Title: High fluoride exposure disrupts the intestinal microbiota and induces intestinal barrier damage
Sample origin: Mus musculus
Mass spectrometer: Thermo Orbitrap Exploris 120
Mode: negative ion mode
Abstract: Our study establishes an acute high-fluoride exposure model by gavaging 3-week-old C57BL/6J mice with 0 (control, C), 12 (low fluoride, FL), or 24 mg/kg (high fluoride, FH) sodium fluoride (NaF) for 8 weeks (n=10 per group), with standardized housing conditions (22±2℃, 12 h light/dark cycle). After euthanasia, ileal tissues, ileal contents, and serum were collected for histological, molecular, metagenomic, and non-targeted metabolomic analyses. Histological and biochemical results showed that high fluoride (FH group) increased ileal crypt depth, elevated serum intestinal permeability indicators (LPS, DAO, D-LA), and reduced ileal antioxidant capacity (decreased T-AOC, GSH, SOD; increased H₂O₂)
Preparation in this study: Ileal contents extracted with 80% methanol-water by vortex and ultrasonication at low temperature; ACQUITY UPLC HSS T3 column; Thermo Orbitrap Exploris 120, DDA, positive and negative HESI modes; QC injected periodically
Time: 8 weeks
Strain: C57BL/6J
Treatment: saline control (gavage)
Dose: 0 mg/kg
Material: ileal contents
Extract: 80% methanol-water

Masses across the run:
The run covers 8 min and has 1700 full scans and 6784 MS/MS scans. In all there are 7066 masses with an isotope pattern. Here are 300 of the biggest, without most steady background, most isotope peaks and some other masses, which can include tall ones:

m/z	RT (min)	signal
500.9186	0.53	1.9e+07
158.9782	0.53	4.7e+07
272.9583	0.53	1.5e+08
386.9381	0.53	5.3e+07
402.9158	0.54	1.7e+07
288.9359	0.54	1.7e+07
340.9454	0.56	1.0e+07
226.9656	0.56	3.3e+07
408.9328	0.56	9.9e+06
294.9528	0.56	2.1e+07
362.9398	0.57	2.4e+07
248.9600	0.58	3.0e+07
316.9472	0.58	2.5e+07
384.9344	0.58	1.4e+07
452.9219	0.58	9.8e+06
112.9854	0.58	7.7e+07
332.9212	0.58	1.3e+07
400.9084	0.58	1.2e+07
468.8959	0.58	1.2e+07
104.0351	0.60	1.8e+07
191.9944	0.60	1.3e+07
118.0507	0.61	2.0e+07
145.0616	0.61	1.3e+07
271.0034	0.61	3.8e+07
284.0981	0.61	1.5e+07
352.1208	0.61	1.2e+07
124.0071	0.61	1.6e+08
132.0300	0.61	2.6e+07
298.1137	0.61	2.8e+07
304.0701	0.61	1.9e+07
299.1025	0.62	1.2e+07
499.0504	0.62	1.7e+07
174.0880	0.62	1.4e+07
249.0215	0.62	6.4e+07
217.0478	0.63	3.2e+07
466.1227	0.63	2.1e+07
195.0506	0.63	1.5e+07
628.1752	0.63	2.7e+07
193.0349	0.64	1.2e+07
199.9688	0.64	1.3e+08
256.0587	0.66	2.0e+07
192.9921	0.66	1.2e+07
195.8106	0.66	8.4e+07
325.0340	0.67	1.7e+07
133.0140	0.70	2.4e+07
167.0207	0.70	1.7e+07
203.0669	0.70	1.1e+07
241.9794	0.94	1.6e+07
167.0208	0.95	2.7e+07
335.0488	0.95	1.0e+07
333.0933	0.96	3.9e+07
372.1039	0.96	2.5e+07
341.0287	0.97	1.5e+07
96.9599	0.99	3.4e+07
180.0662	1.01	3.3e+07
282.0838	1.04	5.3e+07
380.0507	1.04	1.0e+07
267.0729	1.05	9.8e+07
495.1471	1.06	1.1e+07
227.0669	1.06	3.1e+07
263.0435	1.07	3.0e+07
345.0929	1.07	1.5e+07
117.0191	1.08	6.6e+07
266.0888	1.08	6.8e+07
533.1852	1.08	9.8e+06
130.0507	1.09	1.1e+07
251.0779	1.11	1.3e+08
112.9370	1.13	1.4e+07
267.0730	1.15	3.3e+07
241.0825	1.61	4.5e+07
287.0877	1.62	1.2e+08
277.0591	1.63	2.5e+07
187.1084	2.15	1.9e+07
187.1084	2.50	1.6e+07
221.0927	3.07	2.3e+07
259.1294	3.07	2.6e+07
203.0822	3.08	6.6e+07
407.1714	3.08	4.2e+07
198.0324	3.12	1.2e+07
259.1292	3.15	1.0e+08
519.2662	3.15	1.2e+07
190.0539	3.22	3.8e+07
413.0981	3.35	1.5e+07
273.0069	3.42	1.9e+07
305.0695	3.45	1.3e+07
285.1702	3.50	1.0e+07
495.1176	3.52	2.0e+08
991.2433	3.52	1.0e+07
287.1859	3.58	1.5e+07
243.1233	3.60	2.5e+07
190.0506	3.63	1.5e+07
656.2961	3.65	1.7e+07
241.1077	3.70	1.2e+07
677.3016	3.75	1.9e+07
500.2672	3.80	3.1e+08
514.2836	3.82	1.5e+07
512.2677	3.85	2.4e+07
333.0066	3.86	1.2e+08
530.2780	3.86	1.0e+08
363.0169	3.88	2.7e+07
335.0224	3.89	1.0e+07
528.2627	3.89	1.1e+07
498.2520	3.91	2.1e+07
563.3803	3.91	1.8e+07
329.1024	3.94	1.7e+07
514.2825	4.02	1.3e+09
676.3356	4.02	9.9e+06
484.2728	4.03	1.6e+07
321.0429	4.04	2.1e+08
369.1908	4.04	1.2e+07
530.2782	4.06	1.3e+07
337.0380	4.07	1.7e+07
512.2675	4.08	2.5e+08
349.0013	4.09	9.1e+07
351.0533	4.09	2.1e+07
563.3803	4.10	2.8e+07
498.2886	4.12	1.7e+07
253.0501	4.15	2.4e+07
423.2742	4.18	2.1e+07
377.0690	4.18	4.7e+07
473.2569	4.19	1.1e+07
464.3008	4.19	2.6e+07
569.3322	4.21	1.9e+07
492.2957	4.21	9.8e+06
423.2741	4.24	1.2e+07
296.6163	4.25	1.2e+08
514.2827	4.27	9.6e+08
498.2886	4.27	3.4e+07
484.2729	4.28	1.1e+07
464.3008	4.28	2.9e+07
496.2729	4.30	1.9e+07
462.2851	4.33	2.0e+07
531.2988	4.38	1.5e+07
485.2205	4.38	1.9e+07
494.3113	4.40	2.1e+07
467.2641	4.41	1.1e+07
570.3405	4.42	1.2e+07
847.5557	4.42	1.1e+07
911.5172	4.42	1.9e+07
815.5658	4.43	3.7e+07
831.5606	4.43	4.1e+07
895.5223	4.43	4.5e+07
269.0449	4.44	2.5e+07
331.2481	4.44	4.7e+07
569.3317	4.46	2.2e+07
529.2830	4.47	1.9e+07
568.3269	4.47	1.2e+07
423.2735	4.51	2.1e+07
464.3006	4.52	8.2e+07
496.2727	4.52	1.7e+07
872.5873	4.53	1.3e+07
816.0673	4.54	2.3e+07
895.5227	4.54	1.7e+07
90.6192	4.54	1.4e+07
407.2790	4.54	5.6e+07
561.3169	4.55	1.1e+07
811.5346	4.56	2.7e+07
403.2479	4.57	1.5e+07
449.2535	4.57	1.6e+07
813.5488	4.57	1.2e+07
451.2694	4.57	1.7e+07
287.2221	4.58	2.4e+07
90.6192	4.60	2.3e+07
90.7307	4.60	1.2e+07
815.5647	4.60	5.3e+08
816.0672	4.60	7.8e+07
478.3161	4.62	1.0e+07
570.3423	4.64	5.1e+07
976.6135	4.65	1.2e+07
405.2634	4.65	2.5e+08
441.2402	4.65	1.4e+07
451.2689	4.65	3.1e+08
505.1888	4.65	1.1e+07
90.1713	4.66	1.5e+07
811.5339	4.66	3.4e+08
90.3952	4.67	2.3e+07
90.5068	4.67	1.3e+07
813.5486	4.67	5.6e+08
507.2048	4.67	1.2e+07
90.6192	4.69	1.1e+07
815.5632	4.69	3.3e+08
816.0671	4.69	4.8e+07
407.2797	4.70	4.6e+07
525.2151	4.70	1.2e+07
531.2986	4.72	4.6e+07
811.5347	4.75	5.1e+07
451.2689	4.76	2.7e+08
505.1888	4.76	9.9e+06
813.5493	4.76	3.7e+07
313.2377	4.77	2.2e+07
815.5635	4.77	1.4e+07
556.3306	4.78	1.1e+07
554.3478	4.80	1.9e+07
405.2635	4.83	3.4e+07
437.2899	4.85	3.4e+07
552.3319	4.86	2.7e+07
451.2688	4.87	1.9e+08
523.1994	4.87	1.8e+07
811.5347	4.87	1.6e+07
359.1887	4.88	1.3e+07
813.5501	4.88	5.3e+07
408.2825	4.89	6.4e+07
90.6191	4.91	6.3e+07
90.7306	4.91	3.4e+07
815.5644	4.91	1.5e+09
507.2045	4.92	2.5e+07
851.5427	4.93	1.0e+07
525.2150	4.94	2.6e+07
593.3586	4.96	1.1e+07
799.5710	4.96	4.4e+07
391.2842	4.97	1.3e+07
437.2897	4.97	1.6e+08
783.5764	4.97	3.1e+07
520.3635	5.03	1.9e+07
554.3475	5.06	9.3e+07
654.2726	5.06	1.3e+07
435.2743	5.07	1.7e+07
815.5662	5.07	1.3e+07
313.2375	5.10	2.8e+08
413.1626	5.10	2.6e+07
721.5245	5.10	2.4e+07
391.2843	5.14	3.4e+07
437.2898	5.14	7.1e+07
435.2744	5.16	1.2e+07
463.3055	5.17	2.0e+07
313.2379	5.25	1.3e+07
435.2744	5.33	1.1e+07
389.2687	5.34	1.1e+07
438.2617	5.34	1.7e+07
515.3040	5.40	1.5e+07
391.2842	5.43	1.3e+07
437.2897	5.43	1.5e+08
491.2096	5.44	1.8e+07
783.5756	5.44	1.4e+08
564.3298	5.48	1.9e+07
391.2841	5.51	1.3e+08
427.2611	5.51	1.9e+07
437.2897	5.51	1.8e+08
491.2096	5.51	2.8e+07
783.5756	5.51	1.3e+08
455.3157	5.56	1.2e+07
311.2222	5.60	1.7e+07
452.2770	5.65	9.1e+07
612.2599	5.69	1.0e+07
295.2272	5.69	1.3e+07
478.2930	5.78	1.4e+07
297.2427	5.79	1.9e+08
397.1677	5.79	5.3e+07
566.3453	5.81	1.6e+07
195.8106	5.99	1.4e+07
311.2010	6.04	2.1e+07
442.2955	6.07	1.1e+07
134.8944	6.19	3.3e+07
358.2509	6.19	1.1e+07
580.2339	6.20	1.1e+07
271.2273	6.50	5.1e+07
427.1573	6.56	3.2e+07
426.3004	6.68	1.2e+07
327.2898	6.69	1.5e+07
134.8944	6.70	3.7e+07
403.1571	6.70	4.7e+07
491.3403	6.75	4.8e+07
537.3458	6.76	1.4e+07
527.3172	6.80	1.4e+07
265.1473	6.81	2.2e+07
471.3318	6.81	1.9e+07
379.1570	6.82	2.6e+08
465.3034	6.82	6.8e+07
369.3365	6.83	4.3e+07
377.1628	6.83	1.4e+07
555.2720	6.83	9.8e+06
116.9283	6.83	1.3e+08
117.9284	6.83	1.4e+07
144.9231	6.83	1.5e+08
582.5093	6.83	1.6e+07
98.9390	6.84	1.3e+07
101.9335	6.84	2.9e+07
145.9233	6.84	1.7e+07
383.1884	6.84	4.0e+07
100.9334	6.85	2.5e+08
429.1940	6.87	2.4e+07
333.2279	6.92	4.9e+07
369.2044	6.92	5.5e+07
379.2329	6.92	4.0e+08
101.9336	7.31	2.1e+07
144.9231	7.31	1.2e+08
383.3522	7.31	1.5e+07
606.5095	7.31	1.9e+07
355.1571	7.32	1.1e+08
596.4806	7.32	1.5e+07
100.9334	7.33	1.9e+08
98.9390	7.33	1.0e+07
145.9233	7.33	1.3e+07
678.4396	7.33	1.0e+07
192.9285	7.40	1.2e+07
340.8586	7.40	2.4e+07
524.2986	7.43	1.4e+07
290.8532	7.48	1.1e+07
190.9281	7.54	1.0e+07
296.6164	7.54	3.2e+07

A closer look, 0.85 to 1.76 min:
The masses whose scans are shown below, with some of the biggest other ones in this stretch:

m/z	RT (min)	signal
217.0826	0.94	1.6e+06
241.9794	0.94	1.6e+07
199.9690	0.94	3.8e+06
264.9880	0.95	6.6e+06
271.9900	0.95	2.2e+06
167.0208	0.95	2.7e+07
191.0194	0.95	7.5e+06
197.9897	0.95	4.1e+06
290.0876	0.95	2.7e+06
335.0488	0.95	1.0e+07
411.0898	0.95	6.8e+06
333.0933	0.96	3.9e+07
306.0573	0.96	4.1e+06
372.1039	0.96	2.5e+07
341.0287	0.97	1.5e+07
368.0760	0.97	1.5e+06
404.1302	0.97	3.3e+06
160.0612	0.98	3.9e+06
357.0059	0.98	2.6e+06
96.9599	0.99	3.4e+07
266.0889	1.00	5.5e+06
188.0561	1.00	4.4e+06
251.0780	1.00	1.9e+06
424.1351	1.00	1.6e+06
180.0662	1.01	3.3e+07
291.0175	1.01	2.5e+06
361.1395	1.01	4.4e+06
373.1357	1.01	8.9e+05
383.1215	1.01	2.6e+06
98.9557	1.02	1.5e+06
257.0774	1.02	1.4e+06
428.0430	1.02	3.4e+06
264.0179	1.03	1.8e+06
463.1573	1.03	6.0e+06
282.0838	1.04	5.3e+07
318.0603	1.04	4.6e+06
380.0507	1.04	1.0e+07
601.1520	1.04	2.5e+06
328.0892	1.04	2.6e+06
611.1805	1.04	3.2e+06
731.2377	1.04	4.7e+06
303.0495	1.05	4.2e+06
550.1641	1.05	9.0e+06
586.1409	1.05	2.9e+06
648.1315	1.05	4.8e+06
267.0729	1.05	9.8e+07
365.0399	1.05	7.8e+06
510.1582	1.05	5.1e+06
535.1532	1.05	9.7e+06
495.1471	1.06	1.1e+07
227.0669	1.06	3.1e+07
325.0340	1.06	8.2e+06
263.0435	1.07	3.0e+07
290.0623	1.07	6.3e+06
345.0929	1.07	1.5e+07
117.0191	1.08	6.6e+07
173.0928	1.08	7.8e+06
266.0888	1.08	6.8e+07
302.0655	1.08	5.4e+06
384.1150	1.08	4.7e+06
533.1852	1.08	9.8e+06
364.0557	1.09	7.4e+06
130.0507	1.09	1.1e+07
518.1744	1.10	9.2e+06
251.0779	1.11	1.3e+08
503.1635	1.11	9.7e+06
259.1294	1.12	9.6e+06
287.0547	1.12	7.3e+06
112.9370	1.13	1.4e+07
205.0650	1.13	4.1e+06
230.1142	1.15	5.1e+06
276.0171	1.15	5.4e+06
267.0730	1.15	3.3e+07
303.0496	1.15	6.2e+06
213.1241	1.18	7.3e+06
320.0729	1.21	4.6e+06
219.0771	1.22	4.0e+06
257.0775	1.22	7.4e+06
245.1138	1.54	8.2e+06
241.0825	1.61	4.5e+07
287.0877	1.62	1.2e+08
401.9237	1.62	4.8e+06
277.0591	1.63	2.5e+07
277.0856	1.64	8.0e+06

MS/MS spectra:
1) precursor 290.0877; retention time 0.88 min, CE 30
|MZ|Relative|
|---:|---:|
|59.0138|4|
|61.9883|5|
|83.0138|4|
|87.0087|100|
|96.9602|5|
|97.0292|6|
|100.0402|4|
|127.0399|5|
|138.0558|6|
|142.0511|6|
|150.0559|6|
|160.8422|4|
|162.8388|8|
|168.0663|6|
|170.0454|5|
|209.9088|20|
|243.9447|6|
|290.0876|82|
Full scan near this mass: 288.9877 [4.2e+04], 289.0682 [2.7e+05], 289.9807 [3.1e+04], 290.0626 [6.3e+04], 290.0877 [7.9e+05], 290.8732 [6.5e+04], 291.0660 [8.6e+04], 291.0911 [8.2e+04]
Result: Likely formula C11H17NO8 ([M-H]-, ion C11H16NO8-). (p = 0.98).
Chance of each structure for C11H17NO8 [M-H]-:
- 5-N-Acetyl-2-deoxy-2,3-didehydro-neuraminic acid, CC(=O)NC1C(O)C=C(C(=O)O)OC1C(O)C(O)CO 45%
- CC(=O)NC1C2CC(O)(OC1C(O)C(O)CO)C(=O)O2 18%
- C=C(OC1C(O)C(CO)OC(O)C1NC(C)=O)C(=O)O 6%
- CC(=O)NC(C1C=C(O)C(=O)O1)C(O)C(O)C(O)CO 3%
- CC(=O)NC1C(O)CC2(O)OC1C(C(O)CO)OC2=O 3%
- other 25%
Peak assignments:
- 59.0138 = C2H3O2-
- 87.0087 = C3H3O3-
- 97.0292 = C5H5O2-
- 127.0399 = C6H7O3-
- 138.0558 = C7H8NO2-
- 142.0511 = C6H8NO3-
- 150.0559 = C8H8NO2-
- 168.0663 = C8H10NO3-
- 170.0454 = C7H8NO4-
- 290.0876 = C11H16NO8- (precursor)

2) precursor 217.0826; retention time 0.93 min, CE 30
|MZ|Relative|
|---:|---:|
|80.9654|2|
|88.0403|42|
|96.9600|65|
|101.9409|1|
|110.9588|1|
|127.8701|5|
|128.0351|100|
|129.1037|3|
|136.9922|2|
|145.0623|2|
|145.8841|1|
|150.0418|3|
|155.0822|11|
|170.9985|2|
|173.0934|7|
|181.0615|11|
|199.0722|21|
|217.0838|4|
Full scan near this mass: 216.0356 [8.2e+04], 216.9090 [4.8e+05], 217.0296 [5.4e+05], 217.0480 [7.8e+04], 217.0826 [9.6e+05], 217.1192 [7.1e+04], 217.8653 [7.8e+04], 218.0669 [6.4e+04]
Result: Ion formula C8H13N2O5-; adduct and structure open. (p = 1.00).
Peak assignments:
- 88.0403 = C3H6NO2-
- 128.0351 = C5H6NO3-
- 155.0822 = C7H11N2O2-
- 173.0934 = C7H13N2O3-
- 181.0615 = C8H9N2O3-
- 199.0722 = C8H11N2O4-
- 217.0838 = C8H13N2O5- (precursor)

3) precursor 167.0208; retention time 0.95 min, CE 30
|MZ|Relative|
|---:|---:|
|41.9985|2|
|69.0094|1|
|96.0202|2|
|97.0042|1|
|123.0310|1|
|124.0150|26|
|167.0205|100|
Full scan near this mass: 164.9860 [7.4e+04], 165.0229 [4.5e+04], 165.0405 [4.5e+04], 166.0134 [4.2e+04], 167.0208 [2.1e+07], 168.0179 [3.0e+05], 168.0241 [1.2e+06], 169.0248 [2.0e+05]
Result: Ion formula C5H3N4O3-; adduct and structure open. (p = 1.00).
Peak assignments:
- 41.9985 = CNO-
- 96.0202 = C3H2N3O-
- 124.0150 = C4H2N3O2-
- 167.0205 = C5H3N4O3- (precursor)

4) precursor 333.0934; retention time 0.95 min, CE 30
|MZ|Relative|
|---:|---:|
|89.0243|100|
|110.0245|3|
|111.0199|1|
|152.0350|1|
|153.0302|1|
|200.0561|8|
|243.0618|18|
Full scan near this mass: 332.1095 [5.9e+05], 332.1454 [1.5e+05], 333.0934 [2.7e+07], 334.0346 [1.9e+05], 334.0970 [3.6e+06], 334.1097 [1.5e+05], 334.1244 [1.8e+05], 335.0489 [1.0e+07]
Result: Ion formula probably C12H17N2O9-. (p = 0.60).
Peak assignments:
- 89.0243 = C3H5O3-
- 200.0561 = C8H10NO5-
- 243.0618 = C9H11N2O6-

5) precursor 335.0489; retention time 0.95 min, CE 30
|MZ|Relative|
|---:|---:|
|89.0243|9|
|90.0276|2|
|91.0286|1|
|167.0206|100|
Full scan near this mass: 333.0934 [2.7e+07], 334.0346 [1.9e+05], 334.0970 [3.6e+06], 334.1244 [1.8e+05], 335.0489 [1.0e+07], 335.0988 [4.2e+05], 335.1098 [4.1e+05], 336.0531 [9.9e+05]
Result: Ion formula C10H7N8O6-; adduct and structure open. Another ion of the same compound would help confirm this. (p = 0.94).
Peak assignments:
- 167.0206 = C5H3N4O3-

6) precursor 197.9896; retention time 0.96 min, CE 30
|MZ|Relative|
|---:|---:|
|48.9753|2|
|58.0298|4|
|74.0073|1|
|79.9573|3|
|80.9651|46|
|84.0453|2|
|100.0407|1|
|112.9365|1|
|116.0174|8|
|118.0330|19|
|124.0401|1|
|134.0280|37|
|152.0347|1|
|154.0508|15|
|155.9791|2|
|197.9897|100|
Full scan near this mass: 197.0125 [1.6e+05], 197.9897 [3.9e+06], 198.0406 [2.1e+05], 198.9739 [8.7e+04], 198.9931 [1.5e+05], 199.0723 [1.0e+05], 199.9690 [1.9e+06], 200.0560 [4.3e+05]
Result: Likely formula C4H9NO4S2 ([M-H]-, ion C4H8NO4S2-). (p = 1.00). Likely class: Carboxylic acids and derivatives.
Chance of each structure for C4H9NO4S2 [M-H]-:
- 1-oxo-1-(2-sulfosulfanylethylamino)ethane, CC(=O)NCCSS(=O)(=O)O (in silico) 20%
- other 80%
Peak assignments:
- 58.0298 = C2H4NO-
- 80.9651 = HO3S-
- 84.0453 = C4H6NO-
- 116.0174 = C4H6NOS-
- 118.0330 = C4H8NOS-
- 134.0280 = C4H8NO2S-
- 155.9791 = C2H6NO3S2-
- 197.9897 = C4H8NO4S2- (precursor)

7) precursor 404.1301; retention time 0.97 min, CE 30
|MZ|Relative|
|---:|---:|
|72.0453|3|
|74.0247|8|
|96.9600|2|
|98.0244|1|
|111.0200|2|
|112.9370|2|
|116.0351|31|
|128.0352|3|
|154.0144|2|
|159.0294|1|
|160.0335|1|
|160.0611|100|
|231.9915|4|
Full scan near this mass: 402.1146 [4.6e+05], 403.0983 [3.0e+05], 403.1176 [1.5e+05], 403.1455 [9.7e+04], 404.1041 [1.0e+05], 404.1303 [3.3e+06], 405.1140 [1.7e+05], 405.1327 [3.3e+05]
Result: Ion formula probably C15H22N3O10-. Another ion of the same compound would help confirm this. (p = 0.79).
Peak assignments:
- 74.0247 = C2H4NO2-
- 116.0351 = C4H6NO3-
- 160.0611 = C6H10NO4-

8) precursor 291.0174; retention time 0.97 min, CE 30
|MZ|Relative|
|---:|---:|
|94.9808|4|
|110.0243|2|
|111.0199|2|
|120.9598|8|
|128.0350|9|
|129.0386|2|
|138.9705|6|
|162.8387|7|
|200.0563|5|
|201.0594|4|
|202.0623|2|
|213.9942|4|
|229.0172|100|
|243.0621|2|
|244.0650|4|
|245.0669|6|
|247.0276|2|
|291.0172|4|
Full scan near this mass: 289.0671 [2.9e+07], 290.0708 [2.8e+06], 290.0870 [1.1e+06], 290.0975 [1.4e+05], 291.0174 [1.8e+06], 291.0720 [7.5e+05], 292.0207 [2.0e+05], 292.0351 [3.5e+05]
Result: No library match. Formula candidates: C10H11O8S-, score 0.64. Top candidate: [M-H]- of C10H12O8S. Under C10H11O8S-: fragment formulas: 229.0172 C9H9O5S-, 138.9705 C2H3O5S-, 120.9598 C2HO4S-, 94.9808 CH3O3S-.

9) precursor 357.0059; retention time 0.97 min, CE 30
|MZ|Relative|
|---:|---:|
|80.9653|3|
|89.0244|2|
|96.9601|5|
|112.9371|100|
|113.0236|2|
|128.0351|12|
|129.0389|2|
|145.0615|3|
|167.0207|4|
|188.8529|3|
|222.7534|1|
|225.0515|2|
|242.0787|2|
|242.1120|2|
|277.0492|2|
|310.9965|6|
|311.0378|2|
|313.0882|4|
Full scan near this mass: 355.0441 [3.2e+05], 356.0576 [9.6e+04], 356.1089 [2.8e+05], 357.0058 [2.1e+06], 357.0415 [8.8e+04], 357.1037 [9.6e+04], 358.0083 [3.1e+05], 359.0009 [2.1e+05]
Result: Reads as inorganic or metal-containing ion. (p = 0.80)

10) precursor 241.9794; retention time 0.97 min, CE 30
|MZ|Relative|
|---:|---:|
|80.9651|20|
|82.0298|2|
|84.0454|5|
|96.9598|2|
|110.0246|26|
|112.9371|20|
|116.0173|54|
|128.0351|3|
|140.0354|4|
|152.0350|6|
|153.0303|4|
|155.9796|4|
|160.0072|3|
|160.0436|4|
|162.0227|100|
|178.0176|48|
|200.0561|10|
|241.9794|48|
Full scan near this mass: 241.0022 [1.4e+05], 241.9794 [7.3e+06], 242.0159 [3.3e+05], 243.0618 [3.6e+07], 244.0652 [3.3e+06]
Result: Likely formula C5H9NO6S2 ([M-H]-, ion C5H8NO6S2-). (p = 0.98).
Chance of each structure for C5H9NO6S2 [M-H]-:
- CC(=O)NC(CSS(=O)(=O)O)C(=O)O (in silico) 22%
- other 78%
Peak assignments:
- 80.9651 = HO3S-
- 84.0454 = C4H6NO-
- 110.0246 = C5H4NO2-
- 112.9371 = HO3S2-
- 116.0173 = C4H6NOS-
- 162.0227 = C5H8NO3S-
- 178.0176 = C5H8NO4S-
- 241.9794 = C5H8NO6S2- (precursor)

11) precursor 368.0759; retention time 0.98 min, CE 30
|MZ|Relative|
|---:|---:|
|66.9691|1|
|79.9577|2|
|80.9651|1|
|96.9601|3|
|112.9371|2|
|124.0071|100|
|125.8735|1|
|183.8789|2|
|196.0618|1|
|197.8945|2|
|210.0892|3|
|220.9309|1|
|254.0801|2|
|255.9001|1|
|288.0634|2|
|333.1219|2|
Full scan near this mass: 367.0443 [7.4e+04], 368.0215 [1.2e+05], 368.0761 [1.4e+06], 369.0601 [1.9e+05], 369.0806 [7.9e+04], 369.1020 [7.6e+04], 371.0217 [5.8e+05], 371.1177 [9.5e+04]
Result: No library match. Formula: undetermined.

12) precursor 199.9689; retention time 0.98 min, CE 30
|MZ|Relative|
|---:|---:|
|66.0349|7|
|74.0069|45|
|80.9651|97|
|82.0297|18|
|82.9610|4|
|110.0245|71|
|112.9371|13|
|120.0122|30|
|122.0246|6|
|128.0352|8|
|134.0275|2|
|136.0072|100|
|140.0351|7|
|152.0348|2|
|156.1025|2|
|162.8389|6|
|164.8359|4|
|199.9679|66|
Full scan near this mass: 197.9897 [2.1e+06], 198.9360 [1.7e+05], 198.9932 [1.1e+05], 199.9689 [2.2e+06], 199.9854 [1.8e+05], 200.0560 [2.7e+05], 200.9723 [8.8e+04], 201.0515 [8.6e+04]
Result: Likely Cysteine-S-sulfate, NC(CSS(=O)(=O)O)C(=O)O (C3H7NO5S2, [M-H]-). (p = 0.89). Likely class: Carboxylic acids and derivatives.
Chance of each structure for C3H7NO5S2 [M-H]-:
- Cysteine-S-sulfate, NC(CSS(=O)(=O)O)C(=O)O 89%
- other 11%
Peak assignments:
- 74.0069 = C2H4NS-
- 80.9651 = HO3S-
- 112.9371 = HO3S2-
- 120.0122 = C3H6NO2S-
- 136.0072 = C3H6NO3S-
- 199.9679 = C3H6NO5S2- (precursor)

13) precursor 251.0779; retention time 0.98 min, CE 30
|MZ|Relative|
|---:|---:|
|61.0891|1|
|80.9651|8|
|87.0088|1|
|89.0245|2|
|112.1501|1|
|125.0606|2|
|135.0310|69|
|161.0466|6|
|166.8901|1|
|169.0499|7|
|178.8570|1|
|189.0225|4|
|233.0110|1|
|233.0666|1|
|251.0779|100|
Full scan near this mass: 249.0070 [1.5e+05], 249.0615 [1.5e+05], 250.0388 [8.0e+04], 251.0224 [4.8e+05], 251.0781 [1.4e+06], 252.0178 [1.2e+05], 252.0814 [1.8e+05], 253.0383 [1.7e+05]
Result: [M-H]- of C10H12N4O4; best candidate, uncertain: Deoxyinosine, O=c1[nH]cnc2c1ncn2C1CC(O)C(CO)O1. (p = 0.60). Likely class: Purine nucleosides.
Chance of each structure for C10H12N4O4 [M-H]-:
- Deoxyinosine, O=c1[nH]cnc2c1ncn2C1CC(O)C(CO)O1 60%
- 1-[4-hydroxy-5-(hydroxymethyl)oxolan-2-yl]-7H-purin-6-one, O=c1c2[nH]cnc2ncn1C1CC(O)C(CO)O1 3%
- other 37%
Peak assignments:
- 135.0310 = C5H3N4O-
- 161.0466 = C7H5N4O-
- 169.0499 = C8H9O4-
- 251.0779 = C10H11N4O4- (precursor)

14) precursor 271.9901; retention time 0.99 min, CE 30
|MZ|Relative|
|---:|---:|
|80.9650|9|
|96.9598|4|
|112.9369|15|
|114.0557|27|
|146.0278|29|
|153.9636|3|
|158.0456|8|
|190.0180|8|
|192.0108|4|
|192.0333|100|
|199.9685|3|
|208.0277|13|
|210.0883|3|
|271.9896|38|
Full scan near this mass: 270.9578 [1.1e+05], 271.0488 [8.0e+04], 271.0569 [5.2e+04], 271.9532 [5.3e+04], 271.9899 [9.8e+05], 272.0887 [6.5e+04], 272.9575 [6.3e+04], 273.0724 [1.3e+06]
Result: Likely formula C6H11NO7S2 ([M-H]-, ion C6H10NO7S2-). (p = 0.99).
Chance of each structure for C6H11NO7S2 [M-H]-:
- CC(O)C(=O)NC(CSS(=O)(=O)O)C(=O)O (in silico) 16%
- CC(NC(CSS(=O)(=O)O)C(=O)O)C(=O)O (in silico) 4%
- other 80%
Peak assignments:
- 80.9650 = HO3S-
- 112.9369 = HO3S2-
- 114.0557 = C5H8NO2-
- 146.0278 = C5H8NO2S-
- 158.0456 = C6H8NO4-
- 190.0180 = C6H8NO4S-
- 192.0333 = C6H10NO4S-
- 208.0277 = C6H10NO5S-
- 271.9896 = C6H10NO7S2- (precursor)

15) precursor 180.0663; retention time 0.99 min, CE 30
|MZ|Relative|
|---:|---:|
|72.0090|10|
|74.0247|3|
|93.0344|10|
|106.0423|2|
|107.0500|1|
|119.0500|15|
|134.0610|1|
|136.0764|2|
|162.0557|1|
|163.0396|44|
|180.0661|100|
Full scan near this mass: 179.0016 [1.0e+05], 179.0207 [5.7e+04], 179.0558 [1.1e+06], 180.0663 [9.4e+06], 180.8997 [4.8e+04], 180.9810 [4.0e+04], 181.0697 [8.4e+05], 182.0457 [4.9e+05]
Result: Level 2: Tyrosine | C9H11NO3 | [M-H]- | NC(Cc1ccc(O)cc1)C(=O)O.
Peak assignments:
- 72.0090 = C2H2NO2-
- 74.0247 = C2H4NO2- glycinate
- 93.0344 = C6H5O-
- 107.0500 = C7H7O-
- 119.0500 = C8H7O-
- 134.0610 = C8H8NO-
- 136.0764 = C8H10NO-
- 162.0557 = C9H8NO2-
- 163.0396 = C9H7O3-
- 180.0661 = C9H10NO3- (precursor)

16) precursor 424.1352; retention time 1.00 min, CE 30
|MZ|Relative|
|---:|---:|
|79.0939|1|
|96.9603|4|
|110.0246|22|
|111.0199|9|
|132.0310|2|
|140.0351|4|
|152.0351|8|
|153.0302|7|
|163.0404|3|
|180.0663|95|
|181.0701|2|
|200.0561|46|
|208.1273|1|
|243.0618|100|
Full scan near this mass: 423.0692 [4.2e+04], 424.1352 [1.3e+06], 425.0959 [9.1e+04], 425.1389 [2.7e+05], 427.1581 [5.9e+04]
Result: Best formula C18H23N3O9 as [M-H]-; not identified further.
Peak assignments:
- 110.0246 = C5H4NO2-
- 111.0199 = C4H3N2O2-
- 140.0351 = C6H6NO3-
- 152.0351 = C7H6NO3-
- 153.0302 = C6H5N2O3-
- 180.0663 = C9H10NO3-
- 200.0561 = C8H10NO5-
- 243.0618 = C9H11N2O6-

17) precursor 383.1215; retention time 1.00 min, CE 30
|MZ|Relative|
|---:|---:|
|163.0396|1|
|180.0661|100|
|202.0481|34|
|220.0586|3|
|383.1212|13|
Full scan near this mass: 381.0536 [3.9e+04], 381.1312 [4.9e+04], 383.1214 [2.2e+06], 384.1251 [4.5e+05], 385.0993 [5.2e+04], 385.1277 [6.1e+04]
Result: Elutes with scan 15, and the two masses fit one molecule, C9H11NO3, as [M-H]- there and [2M+Na-2H]- here. The ion is then C18H20N2NaO6-.
Peak assignments:
- 180.0661 = C9H10NO3-
- 202.0481 = C9H9NNaO3-
- 383.1212 = C18H20N2NaO6- (precursor)

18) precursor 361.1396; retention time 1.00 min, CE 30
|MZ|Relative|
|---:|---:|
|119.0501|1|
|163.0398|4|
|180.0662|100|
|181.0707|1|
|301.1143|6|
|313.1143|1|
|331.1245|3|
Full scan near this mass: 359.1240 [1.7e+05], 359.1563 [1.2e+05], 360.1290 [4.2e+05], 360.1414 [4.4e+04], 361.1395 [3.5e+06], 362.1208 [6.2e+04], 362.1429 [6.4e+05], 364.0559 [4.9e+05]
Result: Elutes with scan 15, and together they fit one molecule, C9H11NO3, as [M-H]- there and [2M-H]- here. So this ion is probably C18H21N2O6-.
Peak assignments:
- 163.0398 = C9H7O3-
- 180.0662 = C9H10NO3-

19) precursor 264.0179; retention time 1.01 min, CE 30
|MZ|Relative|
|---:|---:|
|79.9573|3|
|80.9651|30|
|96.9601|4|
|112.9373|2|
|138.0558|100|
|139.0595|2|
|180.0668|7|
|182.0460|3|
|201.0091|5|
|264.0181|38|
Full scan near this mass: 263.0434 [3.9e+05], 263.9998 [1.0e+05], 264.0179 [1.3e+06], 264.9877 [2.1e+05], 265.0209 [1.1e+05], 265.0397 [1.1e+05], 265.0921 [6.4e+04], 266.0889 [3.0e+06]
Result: Best formula C8H11NO7S as [M-H]-; not identified further.
Peak assignments:
- 80.9651 = HO3S-
- 96.9601 = HO4S-
- 138.0558 = C7H8NO2-
- 264.0181 = C8H10NO7S- (precursor)

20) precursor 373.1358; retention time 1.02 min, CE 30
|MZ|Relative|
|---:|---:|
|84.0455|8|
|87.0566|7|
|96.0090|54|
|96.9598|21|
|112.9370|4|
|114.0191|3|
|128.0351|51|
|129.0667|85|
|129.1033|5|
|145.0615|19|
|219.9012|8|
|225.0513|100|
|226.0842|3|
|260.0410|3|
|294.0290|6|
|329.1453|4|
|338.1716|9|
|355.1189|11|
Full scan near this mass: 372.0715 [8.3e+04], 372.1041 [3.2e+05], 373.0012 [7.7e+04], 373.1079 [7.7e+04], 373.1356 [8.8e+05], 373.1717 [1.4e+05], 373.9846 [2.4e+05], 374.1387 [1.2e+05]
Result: Likely formula C14H22N4O8 ([M-H]-, ion C14H21N4O8-). (p = 0.99).
Chance of each structure for C14H22N4O8 [M-H]-:
- CC(=O)NC(C)C(=O)NC(CC(=O)O)C(=O)NC(CCC(N)=O)C(=O)O (in silico) 16%
- NC(=O)CCC(NC(=O)C(CC(=O)O)NC(=O)C1CC(O)CN1)C(=O)O (in silico) 4%
- other 80%
Peak assignments:
- 84.0455 = C4H6NO-
- 87.0566 = C3H7N2O-
- 96.0090 = C4H2NO2-
- 128.0351 = C5H6NO3-
- 129.0667 = C5H9N2O2-
- 129.1033 = C6H13N2O-
- 145.0615 = C5H9N2O3-
- 225.0513 = C9H9N2O5-

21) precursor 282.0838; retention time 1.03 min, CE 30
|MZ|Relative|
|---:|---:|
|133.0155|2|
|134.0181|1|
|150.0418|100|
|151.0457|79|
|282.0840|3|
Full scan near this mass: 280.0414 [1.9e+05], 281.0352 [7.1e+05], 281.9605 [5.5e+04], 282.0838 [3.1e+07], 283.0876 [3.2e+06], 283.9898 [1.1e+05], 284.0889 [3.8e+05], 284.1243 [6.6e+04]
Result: Tentatively Guanosine, Nc1nc2c(ncn2C2OC(CO)C(O)C2O)c(=O)[nH]1 or a related isomer (C10H13N5O5, [M-H]-). (p = 0.66).
Chance of each structure for C10H13N5O5 [M-H]-:
- Guanosine, Nc1nc2c(ncn2C2OC(CO)C(O)C2O)c(=O)[nH]1 17%
- Crotonoside, Nc1nc(O)nc2c1ncn2C1OC(CO)C(O)C1O 11%
- Nc1nc2c(ncn2C2(O)COC(CO)C2O)c(=O)[nH]1 5%
- other 67%
Peak assignments:
- 150.0418 = C5H4N5O-
- 282.0840 = C10H12N5O5- (precursor)

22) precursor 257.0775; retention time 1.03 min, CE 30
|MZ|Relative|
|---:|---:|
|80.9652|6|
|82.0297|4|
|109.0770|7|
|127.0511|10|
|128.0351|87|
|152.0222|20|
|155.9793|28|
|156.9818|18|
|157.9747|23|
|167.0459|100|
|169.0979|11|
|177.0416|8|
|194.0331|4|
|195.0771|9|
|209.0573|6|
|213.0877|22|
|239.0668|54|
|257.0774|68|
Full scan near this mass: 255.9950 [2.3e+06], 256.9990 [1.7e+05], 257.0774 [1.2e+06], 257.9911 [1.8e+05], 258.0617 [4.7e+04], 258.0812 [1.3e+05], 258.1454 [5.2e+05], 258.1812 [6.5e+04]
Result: Ion formula C10H13N2O6-; adduct and structure open. (p = 1.00).
Peak assignments:
- 109.0770 = C6H9N2-
- 127.0511 = C5H7N2O2-
- 128.0351 = C5H6NO3-
- 152.0222 = C6H4N2O3-•
- 167.0459 = C7H7N2O3-
- 169.0979 = C8H13N2O2-
- 195.0771 = C9H11N2O3-
- 209.0573 = C9H9N2O4-
- 213.0877 = C9H13N2O4-
- 239.0668 = C10H11N2O5-
- 257.0774 = C10H13N2O6- (precursor)

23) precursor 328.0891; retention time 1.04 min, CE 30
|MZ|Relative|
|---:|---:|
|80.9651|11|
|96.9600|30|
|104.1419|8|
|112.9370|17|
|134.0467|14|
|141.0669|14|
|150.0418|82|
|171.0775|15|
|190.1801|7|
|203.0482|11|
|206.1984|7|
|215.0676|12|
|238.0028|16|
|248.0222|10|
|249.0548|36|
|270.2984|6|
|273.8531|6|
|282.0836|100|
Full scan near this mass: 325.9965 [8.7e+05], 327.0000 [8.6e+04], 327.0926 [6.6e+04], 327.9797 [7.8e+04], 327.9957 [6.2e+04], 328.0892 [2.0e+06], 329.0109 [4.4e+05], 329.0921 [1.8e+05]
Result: Elutes with scan 21, and together they fit one molecule, C10H13N5O5, as [M-H]- there and [M+HCOO]- here. So this ion is probably C11H14N5O7-.
Peak assignments:
- 134.0467 = C5H4N5-
- 141.0669 = C6H9N2O2-
- 150.0418 = C5H4N5O-
- 171.0775 = C7H11N2O3-
- 215.0676 = C8H11N2O5-
- 282.0836 = C10H12N5O5-

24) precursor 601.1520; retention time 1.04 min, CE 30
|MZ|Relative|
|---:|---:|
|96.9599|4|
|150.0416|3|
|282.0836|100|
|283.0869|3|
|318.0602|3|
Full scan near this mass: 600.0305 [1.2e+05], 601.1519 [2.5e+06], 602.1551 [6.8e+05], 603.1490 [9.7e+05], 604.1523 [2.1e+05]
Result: Ion formula probably C20H26ClN10O10-. Another ion of the same compound would help confirm this. (p = 0.86)

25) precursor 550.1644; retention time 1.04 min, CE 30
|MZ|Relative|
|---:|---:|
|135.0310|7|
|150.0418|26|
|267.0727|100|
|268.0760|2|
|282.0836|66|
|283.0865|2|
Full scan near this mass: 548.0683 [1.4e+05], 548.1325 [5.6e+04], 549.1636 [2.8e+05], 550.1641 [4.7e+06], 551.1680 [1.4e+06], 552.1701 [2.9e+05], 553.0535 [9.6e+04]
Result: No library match. Formula: undetermined.

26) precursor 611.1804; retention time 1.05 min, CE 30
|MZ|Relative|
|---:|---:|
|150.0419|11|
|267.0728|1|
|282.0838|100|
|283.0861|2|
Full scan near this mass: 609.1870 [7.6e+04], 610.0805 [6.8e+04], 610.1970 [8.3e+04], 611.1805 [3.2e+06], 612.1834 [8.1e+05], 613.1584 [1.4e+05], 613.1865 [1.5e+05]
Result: Ion formula probably C21H27N10O12-. Another ion of the same compound would help confirm this. (p = 0.86).
Peak assignments:
- 150.0419 = C5H4N5O-
- 282.0838 = C10H12N5O5-

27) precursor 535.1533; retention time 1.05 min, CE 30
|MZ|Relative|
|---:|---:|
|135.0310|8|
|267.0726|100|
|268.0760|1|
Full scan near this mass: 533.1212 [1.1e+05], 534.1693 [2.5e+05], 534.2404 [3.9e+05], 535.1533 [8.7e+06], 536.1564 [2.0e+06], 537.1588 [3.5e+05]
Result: Ion formula C20H23N8O10-; adduct and structure open. (p = 0.99).
Peak assignments:
- 135.0310 = C5H3N4O-

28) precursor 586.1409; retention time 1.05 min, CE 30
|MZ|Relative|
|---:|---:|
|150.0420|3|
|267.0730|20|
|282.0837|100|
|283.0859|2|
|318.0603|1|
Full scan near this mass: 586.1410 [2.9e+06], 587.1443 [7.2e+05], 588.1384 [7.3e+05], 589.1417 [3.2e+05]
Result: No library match. Formula: undetermined.

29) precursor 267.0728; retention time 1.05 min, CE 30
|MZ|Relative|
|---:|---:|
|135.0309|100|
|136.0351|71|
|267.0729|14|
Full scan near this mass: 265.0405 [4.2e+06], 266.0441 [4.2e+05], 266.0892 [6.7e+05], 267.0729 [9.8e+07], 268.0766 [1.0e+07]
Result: Likely formula C10H12N4O5 ([M-H]-, ion C10H11N4O5-). (p = 0.77).
Chance of each structure for C10H12N4O5 [M-H]-:
- Inosine, O=c1nc[nH]c2c1ncn2C1OC(CO)C(O)C1O 15%
- Allopurinol riboside, OCC1OC(n2ncc3c(O)ncnc32)C(O)C1O 9%
- 2-(6-hydroxypurin-9-yl)oxane-3,4,5-triol, Oc1ncnc2c1ncn2C1OCC(O)C(O)C1O 3%
- other 73%
Peak assignments:
- 135.0309 = C5H3N4O-
- 267.0729 = C10H11N4O5- (precursor)

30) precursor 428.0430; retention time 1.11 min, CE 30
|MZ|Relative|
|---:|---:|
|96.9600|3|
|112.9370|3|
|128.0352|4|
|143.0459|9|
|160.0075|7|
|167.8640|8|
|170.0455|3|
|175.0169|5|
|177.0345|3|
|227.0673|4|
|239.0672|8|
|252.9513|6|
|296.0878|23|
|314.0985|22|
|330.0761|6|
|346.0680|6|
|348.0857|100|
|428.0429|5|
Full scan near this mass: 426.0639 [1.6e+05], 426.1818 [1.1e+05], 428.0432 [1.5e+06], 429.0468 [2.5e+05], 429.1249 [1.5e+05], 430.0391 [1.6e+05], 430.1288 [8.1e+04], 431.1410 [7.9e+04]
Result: Likely formula C12H19N3O10S2 ([M-H]-, ion C12H18N3O10S2-). (p = 0.98). Likely class: Carboxylic acids and derivatives.
Chance of each structure for C12H19N3O10S2 [M-H]-:
- CC(=O)NC(CCC(=O)NC(CSS(=O)(=O)O)C(=O)NCC(=O)O)C(=O)O (in silico) 22%
- other 78%
Peak assignments:
- 128.0352 = C5H6NO3-
- 143.0459 = C5H7N2O3-
- 160.0075 = C5H6NO3S-
- 314.0985 = C12H16N3O7-
- 330.0761 = C12H16N3O6S-
- 348.0857 = C12H18N3O7S-
- 428.0429 = C12H18N3O10S2- (precursor)

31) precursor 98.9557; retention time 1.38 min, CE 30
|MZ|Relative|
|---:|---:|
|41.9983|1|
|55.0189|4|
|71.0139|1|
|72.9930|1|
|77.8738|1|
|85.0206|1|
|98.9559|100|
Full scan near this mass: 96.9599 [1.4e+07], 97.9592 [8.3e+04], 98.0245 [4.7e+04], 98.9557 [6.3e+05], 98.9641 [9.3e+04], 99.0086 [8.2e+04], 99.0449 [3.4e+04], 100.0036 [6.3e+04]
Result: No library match. Formula: undetermined.

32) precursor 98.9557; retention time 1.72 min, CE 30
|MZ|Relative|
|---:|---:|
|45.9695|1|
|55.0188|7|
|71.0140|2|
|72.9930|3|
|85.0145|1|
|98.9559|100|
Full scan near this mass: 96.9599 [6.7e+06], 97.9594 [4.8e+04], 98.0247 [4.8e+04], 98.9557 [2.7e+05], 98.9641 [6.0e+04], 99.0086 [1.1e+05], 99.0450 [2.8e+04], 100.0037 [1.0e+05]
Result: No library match. Formula: undetermined.

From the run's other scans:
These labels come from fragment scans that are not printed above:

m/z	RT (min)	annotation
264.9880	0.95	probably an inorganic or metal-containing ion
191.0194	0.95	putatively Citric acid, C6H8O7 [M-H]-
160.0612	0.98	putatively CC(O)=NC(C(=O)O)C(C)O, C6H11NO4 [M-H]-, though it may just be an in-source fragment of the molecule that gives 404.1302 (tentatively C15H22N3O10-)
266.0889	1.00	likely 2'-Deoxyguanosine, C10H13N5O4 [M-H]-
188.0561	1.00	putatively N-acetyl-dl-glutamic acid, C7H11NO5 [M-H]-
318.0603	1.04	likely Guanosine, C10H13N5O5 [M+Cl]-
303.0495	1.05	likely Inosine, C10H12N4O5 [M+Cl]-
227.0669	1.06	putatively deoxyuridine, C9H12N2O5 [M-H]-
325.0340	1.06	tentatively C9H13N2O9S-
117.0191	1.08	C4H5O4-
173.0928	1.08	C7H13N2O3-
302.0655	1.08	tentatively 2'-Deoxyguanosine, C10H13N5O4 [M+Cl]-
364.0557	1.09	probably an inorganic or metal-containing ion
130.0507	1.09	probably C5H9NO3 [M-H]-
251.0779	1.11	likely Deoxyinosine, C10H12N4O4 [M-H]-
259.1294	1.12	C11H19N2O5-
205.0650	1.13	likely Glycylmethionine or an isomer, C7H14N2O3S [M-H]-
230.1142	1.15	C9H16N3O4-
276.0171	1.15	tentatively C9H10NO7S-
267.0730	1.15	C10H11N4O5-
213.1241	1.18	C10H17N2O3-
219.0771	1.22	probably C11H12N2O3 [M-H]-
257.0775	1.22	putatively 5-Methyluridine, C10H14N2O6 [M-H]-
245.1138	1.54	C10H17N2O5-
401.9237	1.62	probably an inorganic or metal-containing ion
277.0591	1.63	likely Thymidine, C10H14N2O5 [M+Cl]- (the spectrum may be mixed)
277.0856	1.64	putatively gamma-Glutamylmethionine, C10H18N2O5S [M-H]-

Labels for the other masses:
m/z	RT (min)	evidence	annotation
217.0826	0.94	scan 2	C8H13N2O5-
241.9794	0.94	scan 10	probably C5H9NO6S2 [M-H]-
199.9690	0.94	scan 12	likely Cysteine-S-sulfate, C3H7NO5S2 [M-H]-
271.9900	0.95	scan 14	probably C6H11NO7S2 [M-H]-
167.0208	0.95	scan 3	C5H3N4O3-
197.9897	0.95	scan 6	probably C4H9NO4S2 [M-H]-
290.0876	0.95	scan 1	probably C11H17NO8 [M-H]-
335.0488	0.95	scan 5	probably C10H7N8O6-
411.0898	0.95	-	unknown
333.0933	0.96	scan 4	tentatively C12H17N2O9-
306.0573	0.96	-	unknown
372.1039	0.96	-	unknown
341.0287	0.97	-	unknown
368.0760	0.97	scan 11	unknown
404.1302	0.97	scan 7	tentatively C15H22N3O10-
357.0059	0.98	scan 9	probably an inorganic or metal-containing ion
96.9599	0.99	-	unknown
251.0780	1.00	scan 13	tentatively Deoxyinosine, C10H12N4O4 [M-H]-
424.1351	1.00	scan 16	probably C18H23N3O9 [M-H]-
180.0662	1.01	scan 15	putatively Tyrosine, C9H11NO3 [M-H]-
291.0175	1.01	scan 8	unknown
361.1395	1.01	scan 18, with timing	probably [2M-H]- of the molecule that gives 180.0662 (putatively Tyrosine)
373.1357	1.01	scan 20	probably C14H22N4O8 [M-H]-
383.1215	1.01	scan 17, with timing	probably [2M+Na-2H]- of the molecule that gives 180.0662 (putatively Tyrosine)
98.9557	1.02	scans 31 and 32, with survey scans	probably an isotope peak of 96.9599
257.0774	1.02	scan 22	C10H13N2O6-
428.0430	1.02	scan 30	probably C12H19N3O10S2 [M-H]-
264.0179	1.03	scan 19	probably C8H11NO7S [M-H]-
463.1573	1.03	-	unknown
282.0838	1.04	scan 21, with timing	probably [M-H]- of the molecule that gives 318.0603 (likely Guanosine)
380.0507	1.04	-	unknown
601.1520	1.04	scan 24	tentatively C20H26ClN10O10-
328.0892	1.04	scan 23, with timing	probably [M+HCOO]- of the molecule that gives 318.0603 (likely Guanosine)
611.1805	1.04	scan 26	tentatively C21H27N10O12-
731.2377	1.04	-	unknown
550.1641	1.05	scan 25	unknown
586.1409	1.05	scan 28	unknown
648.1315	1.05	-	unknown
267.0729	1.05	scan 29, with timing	probably [M-H]- of the molecule that gives 303.0495 (likely Inosine)
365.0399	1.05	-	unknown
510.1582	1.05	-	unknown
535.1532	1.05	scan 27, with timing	probably [2M-H]- of the molecule that gives 303.0495 (likely Inosine)
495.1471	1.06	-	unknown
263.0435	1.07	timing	probably [M+Cl]- of the molecule that gives 227.0669 (putatively deoxyuridine)
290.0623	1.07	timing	probably [M+NO3]- of the molecule that gives 227.0669 (putatively deoxyuridine)
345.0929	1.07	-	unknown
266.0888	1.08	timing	probably [M-H]- of the molecule that gives 302.0655 (tentatively 2'-Deoxyguanosine)
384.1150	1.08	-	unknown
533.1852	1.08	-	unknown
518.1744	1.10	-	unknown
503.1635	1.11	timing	probably [2M-H]- of the molecule that gives 251.0779 (likely Deoxyinosine)
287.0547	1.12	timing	probably [M+Cl]- of the molecule that gives 251.0779 (likely Deoxyinosine)
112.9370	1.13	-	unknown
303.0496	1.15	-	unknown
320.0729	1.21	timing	probably [M+NO3]- of the molecule that gives 257.0775 (putatively 5-Methyluridine)
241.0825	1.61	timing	probably [M-H]- of the molecule that gives 277.0591 (likely Thymidine)
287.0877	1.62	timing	probably [M+HCOO]- of the molecule that gives 277.0591 (likely Thymidine)

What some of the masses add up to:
- At 1.01 min, 3 masses probably come from one molecule, putatively Tyrosine (C9H11NO3): 180.0662 [M-H]-, 361.1395 [2M-H]- and 383.1215 [2M+Na-2H]-.
- At 1.04 min, 3 masses probably come from one molecule, likely Guanosine (C10H13N5O5): 318.0603 [M+Cl]-, 282.0838 [M-H]- and 328.0892 [M+HCOO]-.
- At 1.05 min, 3 masses probably come from one molecule, likely Inosine (C10H12N4O5): 303.0495 [M+Cl]-, 267.0729 [M-H]- and 535.1532 [2M-H]-.
- At 1.06 min, 3 masses probably come from one molecule, putatively deoxyuridine (C9H12N2O5): 227.0669 [M-H]-, 263.0435 [M+Cl]- and 290.0623 [M+NO3]-.
- At 1.08 min, 2 masses probably come from one molecule, tentatively 2'-Deoxyguanosine (C10H13N5O4): 302.0655 [M+Cl]- and 266.0888 [M-H]-.
- At 1.11 min, 3 masses probably come from one molecule, likely Deoxyinosine (C10H12N4O4): 251.0779 [M-H]-, 287.0547 [M+Cl]- and 503.1635 [2M-H]-.
- At 1.22 min, 2 masses probably come from one molecule, putatively 5-Methyluridine (C10H14N2O6): 257.0775 [M-H]- and 320.0729 [M+NO3]-.
- At 1.63 min, 3 masses probably come from one molecule, likely Thymidine (C10H14N2O5): 277.0591 [M+Cl]-, 241.0825 [M-H]- and 287.0877 [M+HCOO]-.